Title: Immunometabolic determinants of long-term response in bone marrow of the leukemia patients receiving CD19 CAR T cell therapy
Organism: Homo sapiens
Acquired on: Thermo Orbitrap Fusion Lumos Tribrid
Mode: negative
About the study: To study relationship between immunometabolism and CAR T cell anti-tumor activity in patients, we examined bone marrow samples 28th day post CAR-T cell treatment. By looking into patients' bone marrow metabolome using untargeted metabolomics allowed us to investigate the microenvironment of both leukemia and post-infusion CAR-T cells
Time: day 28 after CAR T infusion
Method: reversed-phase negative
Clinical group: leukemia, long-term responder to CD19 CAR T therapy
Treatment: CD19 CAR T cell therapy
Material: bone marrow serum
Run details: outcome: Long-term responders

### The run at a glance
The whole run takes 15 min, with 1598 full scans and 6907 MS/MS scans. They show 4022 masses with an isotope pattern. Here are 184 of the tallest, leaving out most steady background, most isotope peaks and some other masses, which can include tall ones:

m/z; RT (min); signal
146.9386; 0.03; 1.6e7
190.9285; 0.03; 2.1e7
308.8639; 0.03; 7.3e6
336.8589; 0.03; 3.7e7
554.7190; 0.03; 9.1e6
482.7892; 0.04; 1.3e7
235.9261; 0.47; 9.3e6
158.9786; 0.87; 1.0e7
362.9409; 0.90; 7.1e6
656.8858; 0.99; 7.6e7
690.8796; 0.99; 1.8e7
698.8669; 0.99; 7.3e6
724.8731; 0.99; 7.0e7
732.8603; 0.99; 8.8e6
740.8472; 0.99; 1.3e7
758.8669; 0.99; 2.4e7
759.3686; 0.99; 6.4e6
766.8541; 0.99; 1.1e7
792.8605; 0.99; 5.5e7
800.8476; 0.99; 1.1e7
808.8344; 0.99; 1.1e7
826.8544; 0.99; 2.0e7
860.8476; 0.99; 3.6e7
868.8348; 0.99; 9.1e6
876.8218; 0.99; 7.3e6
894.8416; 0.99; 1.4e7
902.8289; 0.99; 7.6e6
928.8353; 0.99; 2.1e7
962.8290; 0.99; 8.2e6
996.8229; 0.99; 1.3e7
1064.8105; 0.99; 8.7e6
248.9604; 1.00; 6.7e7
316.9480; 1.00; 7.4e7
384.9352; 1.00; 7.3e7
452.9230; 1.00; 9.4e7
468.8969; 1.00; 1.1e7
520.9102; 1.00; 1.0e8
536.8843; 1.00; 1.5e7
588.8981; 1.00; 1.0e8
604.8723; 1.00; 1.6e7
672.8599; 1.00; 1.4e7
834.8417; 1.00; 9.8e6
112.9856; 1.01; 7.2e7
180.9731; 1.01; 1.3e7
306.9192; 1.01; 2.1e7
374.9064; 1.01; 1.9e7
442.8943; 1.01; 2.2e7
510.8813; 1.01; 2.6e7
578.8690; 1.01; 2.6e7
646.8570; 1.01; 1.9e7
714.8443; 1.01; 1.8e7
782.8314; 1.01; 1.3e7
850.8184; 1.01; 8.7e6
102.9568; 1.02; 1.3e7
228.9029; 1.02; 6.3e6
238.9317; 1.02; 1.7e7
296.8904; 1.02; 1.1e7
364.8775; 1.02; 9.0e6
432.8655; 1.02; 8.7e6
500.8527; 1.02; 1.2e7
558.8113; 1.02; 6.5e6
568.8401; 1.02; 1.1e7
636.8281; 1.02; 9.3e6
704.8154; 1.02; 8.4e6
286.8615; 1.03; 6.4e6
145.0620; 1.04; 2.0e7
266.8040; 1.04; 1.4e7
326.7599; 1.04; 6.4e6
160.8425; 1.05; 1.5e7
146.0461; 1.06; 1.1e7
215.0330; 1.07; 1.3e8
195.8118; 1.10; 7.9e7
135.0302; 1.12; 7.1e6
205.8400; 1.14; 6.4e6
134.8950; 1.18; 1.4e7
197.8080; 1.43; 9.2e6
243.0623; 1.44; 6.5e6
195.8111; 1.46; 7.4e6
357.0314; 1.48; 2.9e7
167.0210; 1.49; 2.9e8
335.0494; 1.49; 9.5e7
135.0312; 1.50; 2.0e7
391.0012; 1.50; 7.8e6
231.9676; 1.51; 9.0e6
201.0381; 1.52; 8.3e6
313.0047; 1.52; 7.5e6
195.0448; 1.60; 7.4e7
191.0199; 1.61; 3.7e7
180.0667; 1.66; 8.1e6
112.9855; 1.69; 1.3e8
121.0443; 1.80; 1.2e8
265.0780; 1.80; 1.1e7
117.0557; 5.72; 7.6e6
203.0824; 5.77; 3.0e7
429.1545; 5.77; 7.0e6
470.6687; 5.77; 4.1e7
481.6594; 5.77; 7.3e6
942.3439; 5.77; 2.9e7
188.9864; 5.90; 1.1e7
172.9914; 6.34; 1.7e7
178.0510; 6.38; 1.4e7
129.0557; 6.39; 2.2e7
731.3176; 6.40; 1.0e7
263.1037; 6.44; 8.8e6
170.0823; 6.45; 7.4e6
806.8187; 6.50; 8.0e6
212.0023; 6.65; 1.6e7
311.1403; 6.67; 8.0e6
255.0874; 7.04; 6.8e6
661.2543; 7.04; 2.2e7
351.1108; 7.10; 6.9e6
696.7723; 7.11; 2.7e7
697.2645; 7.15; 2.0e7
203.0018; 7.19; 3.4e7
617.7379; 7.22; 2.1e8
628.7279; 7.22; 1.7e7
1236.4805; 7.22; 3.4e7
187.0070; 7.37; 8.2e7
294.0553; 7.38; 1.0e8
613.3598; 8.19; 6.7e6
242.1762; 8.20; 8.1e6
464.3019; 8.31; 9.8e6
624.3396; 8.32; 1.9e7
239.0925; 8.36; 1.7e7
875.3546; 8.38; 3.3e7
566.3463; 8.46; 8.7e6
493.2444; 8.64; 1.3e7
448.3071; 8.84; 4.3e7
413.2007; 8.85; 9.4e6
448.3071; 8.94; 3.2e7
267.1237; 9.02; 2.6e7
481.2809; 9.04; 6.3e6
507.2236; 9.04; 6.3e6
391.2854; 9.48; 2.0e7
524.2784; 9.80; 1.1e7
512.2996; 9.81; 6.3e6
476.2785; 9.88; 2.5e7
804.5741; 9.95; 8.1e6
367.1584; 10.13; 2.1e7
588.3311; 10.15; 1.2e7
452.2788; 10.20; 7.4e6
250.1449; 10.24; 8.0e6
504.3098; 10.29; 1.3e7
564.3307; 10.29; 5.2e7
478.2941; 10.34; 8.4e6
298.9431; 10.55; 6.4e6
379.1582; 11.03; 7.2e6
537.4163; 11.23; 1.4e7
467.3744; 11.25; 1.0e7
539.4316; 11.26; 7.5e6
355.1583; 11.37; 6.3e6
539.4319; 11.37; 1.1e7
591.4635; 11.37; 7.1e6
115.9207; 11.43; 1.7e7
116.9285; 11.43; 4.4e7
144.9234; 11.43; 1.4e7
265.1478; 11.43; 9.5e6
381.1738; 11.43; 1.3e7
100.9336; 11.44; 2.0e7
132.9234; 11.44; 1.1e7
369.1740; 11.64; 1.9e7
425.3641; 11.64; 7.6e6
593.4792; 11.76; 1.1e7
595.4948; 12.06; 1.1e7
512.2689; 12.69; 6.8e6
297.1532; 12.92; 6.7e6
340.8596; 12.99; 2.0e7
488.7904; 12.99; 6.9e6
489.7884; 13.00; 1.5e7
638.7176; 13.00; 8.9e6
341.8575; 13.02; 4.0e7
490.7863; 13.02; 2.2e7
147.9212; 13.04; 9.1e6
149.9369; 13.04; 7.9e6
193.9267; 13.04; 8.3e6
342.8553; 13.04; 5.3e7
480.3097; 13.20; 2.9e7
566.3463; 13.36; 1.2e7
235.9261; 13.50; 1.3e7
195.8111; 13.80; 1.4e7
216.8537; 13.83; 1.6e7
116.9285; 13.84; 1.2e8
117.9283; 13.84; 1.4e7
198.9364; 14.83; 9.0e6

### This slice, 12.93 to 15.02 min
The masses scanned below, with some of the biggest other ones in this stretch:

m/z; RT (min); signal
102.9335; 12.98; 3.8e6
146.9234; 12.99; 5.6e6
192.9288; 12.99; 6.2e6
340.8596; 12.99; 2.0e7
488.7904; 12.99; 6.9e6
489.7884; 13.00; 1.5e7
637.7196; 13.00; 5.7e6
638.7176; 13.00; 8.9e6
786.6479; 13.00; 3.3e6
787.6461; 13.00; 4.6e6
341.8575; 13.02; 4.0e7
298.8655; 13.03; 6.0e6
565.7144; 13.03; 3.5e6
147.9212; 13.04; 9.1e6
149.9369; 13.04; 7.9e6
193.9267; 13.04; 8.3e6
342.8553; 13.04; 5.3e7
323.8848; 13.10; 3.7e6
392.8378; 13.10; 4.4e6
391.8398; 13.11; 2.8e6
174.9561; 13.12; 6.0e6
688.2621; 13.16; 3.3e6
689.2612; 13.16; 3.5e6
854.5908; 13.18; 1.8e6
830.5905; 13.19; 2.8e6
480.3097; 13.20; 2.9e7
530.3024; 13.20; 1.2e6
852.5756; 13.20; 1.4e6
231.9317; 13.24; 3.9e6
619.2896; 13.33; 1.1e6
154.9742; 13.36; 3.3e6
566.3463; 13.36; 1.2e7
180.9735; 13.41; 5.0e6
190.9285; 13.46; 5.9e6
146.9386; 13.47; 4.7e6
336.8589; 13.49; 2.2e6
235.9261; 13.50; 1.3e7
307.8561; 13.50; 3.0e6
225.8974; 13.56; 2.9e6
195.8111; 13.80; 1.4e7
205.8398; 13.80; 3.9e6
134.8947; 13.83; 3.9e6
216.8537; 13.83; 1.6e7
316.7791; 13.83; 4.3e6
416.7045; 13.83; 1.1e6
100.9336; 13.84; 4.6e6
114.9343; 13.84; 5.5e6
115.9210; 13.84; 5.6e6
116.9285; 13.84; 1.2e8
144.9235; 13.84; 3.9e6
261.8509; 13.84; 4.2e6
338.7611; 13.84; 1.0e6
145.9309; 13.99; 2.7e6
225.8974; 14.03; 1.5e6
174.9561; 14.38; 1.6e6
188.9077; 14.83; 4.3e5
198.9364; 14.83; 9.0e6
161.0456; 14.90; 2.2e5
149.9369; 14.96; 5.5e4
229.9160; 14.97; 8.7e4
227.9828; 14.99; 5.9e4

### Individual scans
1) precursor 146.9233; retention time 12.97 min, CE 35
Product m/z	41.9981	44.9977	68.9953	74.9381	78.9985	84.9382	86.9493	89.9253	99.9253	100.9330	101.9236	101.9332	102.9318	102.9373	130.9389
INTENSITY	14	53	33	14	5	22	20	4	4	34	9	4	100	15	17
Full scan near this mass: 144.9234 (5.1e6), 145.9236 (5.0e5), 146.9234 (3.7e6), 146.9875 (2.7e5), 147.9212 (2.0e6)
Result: Reads as inorganic or metal-containing ion. (p = 0.80)

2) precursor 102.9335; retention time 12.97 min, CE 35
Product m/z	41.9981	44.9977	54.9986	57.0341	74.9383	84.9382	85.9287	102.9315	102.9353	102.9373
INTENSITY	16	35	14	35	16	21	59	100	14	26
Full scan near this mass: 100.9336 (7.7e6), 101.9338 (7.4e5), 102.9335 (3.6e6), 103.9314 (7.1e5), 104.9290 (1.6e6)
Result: Mass differences fit CO to 74.9383.

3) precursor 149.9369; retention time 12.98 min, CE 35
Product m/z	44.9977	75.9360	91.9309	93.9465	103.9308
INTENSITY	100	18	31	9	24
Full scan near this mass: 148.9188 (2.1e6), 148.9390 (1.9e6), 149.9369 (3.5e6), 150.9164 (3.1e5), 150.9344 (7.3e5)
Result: Reads as inorganic or metal-containing ion. (p = 0.80)

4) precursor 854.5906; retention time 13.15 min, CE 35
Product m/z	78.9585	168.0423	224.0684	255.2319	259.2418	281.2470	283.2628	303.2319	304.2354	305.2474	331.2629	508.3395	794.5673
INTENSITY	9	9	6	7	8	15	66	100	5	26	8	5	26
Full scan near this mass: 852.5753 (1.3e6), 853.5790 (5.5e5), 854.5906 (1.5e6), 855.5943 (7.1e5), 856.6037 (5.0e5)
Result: Level 3: PC 18:0_20:4 | C46H84NO8P | [M+HCOO]-.
Peaks: m/z 794.5673 C45H81NO8P- loss of C2H4O2; m/z 508.3395 C25H51NO7P-; m/z 331.2629 C22H35O2-; m/z 305.2474 C20H33O2-; m/z 303.2319 C20H31O2-; m/z 283.2628 C18H35O2-; m/z 281.2470 C18H33O2-; m/z 259.2418 C19H31-; m/z 255.2319 C16H31O2-; m/z 224.0684 C7H15NO5P-; m/z 168.0423 C4H11NO4P-; m/z 78.9585 O3P-

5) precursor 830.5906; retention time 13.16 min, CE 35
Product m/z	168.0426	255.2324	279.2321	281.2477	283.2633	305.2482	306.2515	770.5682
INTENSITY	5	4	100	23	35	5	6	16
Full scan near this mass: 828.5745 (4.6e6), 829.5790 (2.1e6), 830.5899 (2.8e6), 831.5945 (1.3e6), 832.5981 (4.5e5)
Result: Level 3: PC 36:2 | C44H84NO8P | [M+HCOO]-.
Peaks: m/z 770.5682 C43H81NO8P- loss of C2H4O2; m/z 283.2633 C18H35O2-; m/z 281.2477 C18H33O2-; m/z 279.2321 C18H31O2-; m/z 255.2324 C16H31O2-; m/z 168.0426 C4H11NO4P-

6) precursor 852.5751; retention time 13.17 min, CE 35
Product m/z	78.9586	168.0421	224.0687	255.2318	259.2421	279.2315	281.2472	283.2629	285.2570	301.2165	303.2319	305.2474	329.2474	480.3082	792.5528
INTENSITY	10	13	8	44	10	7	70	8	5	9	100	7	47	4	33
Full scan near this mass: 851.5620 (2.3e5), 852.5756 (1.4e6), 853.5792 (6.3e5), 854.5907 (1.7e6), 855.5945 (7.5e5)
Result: phosphatidylcholine; PC 38:5; C46H82NO8P; [M+HCOO]-.
Peaks: m/z 792.5528 C45H79NO8P- loss of C2H4O2; m/z 480.3082 C23H47NO7P-; m/z 329.2474 C22H33O2-; m/z 305.2474 C20H33O2-; m/z 303.2319 C20H31O2-; m/z 301.2165 C20H29O2-; m/z 285.2570 C21H33-; m/z 283.2629 C18H35O2-; m/z 281.2472 C18H33O2-; m/z 279.2315 C18H31O2-; m/z 259.2421 C19H31-; m/z 255.2318 C16H31O2-; m/z 224.0687 C7H15NO5P-; m/z 168.0421 C4H11NO4P-; m/z 78.9586 O3P-

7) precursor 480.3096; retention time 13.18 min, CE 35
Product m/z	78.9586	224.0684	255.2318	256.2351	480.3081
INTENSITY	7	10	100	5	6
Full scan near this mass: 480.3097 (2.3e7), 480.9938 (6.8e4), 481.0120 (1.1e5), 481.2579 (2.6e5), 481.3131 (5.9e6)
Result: Composition C23H47NO7P-; not identified further. (p = 1.00). Likely class: Glycerophospholipids.
Peaks: m/z 480.3081 precursor; m/z 255.2318 C16H31O2-; m/z 224.0684 C7H15NO5P-; m/z 78.9586 O3P-

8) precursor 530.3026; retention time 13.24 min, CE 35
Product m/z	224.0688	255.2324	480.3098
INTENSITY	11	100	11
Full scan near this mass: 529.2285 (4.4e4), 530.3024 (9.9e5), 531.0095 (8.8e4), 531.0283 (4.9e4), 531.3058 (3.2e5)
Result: Probably LPC 16:0, C24H50NO7P, as [M+Cl]-. (p = 0.84).
Peaks: m/z 255.2324 C16H31O2-

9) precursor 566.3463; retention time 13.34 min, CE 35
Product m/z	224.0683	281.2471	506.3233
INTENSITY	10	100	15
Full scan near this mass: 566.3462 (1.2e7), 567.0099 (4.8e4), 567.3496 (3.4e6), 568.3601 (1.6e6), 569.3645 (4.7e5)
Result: lysophosphatidylcholine; LPC 18:1; C26H52NO7P; [M+HCOO]-.
Peaks: m/z 506.3233 C25H49NO7P- loss of C2H4O2; m/z 281.2471 C18H33O2-; m/z 224.0683 C7H15NO5P-

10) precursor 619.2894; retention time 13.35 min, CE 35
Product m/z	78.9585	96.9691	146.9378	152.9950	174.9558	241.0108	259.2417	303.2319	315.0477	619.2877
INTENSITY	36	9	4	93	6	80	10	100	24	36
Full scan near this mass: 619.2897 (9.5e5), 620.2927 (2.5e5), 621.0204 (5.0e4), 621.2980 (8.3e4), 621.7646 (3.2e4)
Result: Lipid: LPI 20:4 (C29H49O12P, [M-H]-). The chain is known only by its carbons and double bonds.
Peaks: m/z 619.2877 precursor; m/z 315.0477 C9H16O10P-; m/z 303.2319 C20H31O2-; m/z 259.2417 C19H31-; m/z 241.0108 C6H10O8P-; m/z 152.9950 C3H6O5P-; m/z 96.9691 H2O4P-; m/z 78.9585 O3P-

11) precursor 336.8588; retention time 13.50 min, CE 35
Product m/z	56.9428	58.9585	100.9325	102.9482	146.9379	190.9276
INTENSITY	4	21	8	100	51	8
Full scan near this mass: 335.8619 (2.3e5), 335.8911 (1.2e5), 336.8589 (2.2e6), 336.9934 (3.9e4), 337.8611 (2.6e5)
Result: Reads as inorganic or metal-containing ion. (p = 0.80)

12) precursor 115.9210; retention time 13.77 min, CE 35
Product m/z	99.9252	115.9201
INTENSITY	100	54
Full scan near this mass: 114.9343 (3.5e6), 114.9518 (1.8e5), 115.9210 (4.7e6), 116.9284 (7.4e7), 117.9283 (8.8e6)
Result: Reads as inorganic or metal-containing ion. A better scan would help confirm this. (p = 0.78)

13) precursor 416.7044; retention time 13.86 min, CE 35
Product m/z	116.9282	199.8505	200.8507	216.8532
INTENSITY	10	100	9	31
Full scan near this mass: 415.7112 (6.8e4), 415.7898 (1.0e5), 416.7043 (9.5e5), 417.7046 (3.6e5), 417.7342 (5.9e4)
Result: Reads as inorganic or metal-containing ion. (p = 0.80)

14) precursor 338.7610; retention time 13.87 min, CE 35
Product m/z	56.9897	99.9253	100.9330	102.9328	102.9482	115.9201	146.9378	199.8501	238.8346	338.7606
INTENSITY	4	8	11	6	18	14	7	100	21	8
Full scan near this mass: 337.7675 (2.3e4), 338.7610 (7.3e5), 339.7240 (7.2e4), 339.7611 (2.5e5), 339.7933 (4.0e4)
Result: Reads as inorganic or metal-containing ion. (p = 0.80)

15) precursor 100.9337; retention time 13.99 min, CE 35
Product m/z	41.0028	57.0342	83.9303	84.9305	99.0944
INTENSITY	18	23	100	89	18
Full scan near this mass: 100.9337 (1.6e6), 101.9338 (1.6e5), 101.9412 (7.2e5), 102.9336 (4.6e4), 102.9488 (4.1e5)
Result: Unknown.

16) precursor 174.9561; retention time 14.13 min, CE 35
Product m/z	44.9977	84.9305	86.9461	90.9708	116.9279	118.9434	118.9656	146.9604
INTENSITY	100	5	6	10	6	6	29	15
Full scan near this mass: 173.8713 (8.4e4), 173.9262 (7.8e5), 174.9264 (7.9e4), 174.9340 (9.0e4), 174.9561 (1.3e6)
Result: Reads as inorganic or metal-containing ion. (p = 0.80)

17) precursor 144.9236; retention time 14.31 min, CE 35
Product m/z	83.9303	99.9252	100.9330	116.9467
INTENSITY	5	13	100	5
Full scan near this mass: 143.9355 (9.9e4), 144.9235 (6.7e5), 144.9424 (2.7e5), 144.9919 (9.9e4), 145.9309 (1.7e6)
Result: Reads as inorganic or metal-containing ion. (p = 0.80)

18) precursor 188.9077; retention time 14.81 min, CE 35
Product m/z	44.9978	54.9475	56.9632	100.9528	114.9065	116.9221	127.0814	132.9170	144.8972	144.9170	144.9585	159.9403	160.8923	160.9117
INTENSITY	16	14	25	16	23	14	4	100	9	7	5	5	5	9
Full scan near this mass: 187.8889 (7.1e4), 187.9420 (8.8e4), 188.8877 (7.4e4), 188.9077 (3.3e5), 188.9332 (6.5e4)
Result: Reads as inorganic or metal-containing ion. (p = 0.80)

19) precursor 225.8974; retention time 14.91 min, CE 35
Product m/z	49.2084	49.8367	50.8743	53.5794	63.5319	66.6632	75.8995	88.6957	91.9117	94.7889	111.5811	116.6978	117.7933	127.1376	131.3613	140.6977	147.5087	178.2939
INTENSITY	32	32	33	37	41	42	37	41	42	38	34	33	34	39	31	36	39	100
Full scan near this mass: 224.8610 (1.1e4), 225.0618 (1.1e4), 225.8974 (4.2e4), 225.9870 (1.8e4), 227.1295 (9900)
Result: Reads as inorganic or metal-containing ion. A better scan would help confirm this. (p = 0.78)

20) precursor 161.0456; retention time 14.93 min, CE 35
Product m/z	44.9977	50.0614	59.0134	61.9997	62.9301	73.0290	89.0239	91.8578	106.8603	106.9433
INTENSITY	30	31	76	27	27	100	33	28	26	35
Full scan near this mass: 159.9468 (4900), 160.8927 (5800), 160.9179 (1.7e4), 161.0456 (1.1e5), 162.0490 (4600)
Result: Composition C6H9O5-; not identified further. (p = 0.96).
Peaks: m/z 89.0239 C3H5O3- loss of C3H4O2; m/z 73.0290 C3H5O2- loss of C3H4O3; m/z 59.0134 C2H3O2-; m/z 44.9977 CHO2-

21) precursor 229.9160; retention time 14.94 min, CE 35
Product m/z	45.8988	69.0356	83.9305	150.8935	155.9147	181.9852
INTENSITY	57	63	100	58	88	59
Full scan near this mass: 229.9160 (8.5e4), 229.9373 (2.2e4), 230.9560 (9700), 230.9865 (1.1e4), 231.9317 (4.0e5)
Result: Reads as inorganic or metal-containing ion. (p = 0.65)

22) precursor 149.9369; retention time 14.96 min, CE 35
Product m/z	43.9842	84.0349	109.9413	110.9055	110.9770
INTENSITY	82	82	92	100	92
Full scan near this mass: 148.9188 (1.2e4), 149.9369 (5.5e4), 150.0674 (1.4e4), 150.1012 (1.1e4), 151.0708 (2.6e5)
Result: Reads as inorganic or metal-containing ion. (p = 0.65)

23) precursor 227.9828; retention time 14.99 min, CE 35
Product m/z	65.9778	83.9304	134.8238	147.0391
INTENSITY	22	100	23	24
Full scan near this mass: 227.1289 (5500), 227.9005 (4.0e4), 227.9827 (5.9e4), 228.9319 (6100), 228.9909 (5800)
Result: Reads as inorganic or metal-containing ion. (p = 0.65)

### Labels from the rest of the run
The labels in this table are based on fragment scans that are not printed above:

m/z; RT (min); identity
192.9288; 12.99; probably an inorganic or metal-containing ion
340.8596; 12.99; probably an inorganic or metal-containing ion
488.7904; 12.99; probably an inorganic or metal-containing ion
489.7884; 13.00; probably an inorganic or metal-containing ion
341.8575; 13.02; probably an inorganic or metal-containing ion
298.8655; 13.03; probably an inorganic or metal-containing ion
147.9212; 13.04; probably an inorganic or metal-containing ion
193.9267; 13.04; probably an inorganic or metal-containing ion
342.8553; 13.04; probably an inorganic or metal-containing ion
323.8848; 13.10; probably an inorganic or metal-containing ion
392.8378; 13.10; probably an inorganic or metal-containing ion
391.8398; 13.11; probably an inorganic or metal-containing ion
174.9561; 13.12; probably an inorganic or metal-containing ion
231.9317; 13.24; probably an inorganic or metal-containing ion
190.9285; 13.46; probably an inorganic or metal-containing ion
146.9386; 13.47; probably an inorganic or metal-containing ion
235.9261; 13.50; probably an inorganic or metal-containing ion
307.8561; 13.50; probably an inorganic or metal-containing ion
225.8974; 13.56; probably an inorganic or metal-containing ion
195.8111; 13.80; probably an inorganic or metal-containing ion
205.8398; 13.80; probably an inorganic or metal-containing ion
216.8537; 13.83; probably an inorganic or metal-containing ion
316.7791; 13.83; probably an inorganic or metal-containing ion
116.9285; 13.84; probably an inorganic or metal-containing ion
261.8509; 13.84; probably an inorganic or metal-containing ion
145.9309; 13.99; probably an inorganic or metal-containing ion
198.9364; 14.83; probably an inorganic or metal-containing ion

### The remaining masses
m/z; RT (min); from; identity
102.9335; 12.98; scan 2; unknown
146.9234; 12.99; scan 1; probably an inorganic or metal-containing ion
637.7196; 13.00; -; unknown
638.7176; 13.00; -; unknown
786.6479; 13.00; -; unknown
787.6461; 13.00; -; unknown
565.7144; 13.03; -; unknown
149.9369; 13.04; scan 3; probably an inorganic or metal-containing ion
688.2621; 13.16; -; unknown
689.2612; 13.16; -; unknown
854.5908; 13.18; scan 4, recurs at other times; PC 18:0_20:4, C46H84NO8P [M+HCOO]- (perhaps background, or a peak's tail)
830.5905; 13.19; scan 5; PC 36:2, C44H84NO8P [M+HCOO]-
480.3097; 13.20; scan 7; C23H47NO7P-
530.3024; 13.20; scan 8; likely LPC 16:0, C24H50NO7P [M+Cl]-
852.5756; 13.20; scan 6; PC 38:5, C46H82NO8P [M+HCOO]-
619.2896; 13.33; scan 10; LPI 20:4, C29H49O12P [M-H]-
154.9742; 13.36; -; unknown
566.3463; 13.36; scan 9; LPC 18:1, C26H52NO7P [M+HCOO]-
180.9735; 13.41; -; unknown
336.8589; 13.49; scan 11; probably an inorganic or metal-containing ion
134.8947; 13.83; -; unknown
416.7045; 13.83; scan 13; probably an inorganic or metal-containing ion
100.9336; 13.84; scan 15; unknown
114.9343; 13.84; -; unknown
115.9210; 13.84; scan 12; probably an inorganic or metal-containing ion
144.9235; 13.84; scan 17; probably an inorganic or metal-containing ion
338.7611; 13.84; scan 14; probably an inorganic or metal-containing ion
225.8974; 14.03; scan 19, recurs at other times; probably an inorganic or metal-containing ion (perhaps background, or a peak's tail)
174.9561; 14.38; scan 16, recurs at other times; probably an inorganic or metal-containing ion (perhaps background, or a peak's tail)
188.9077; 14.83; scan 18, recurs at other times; probably an inorganic or metal-containing ion (perhaps background, or a peak's tail)
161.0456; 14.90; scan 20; C6H9O5-
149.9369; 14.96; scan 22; probably an inorganic or metal-containing ion
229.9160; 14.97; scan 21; probably an inorganic or metal-containing ion
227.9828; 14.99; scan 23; probably an inorganic or metal-containing ion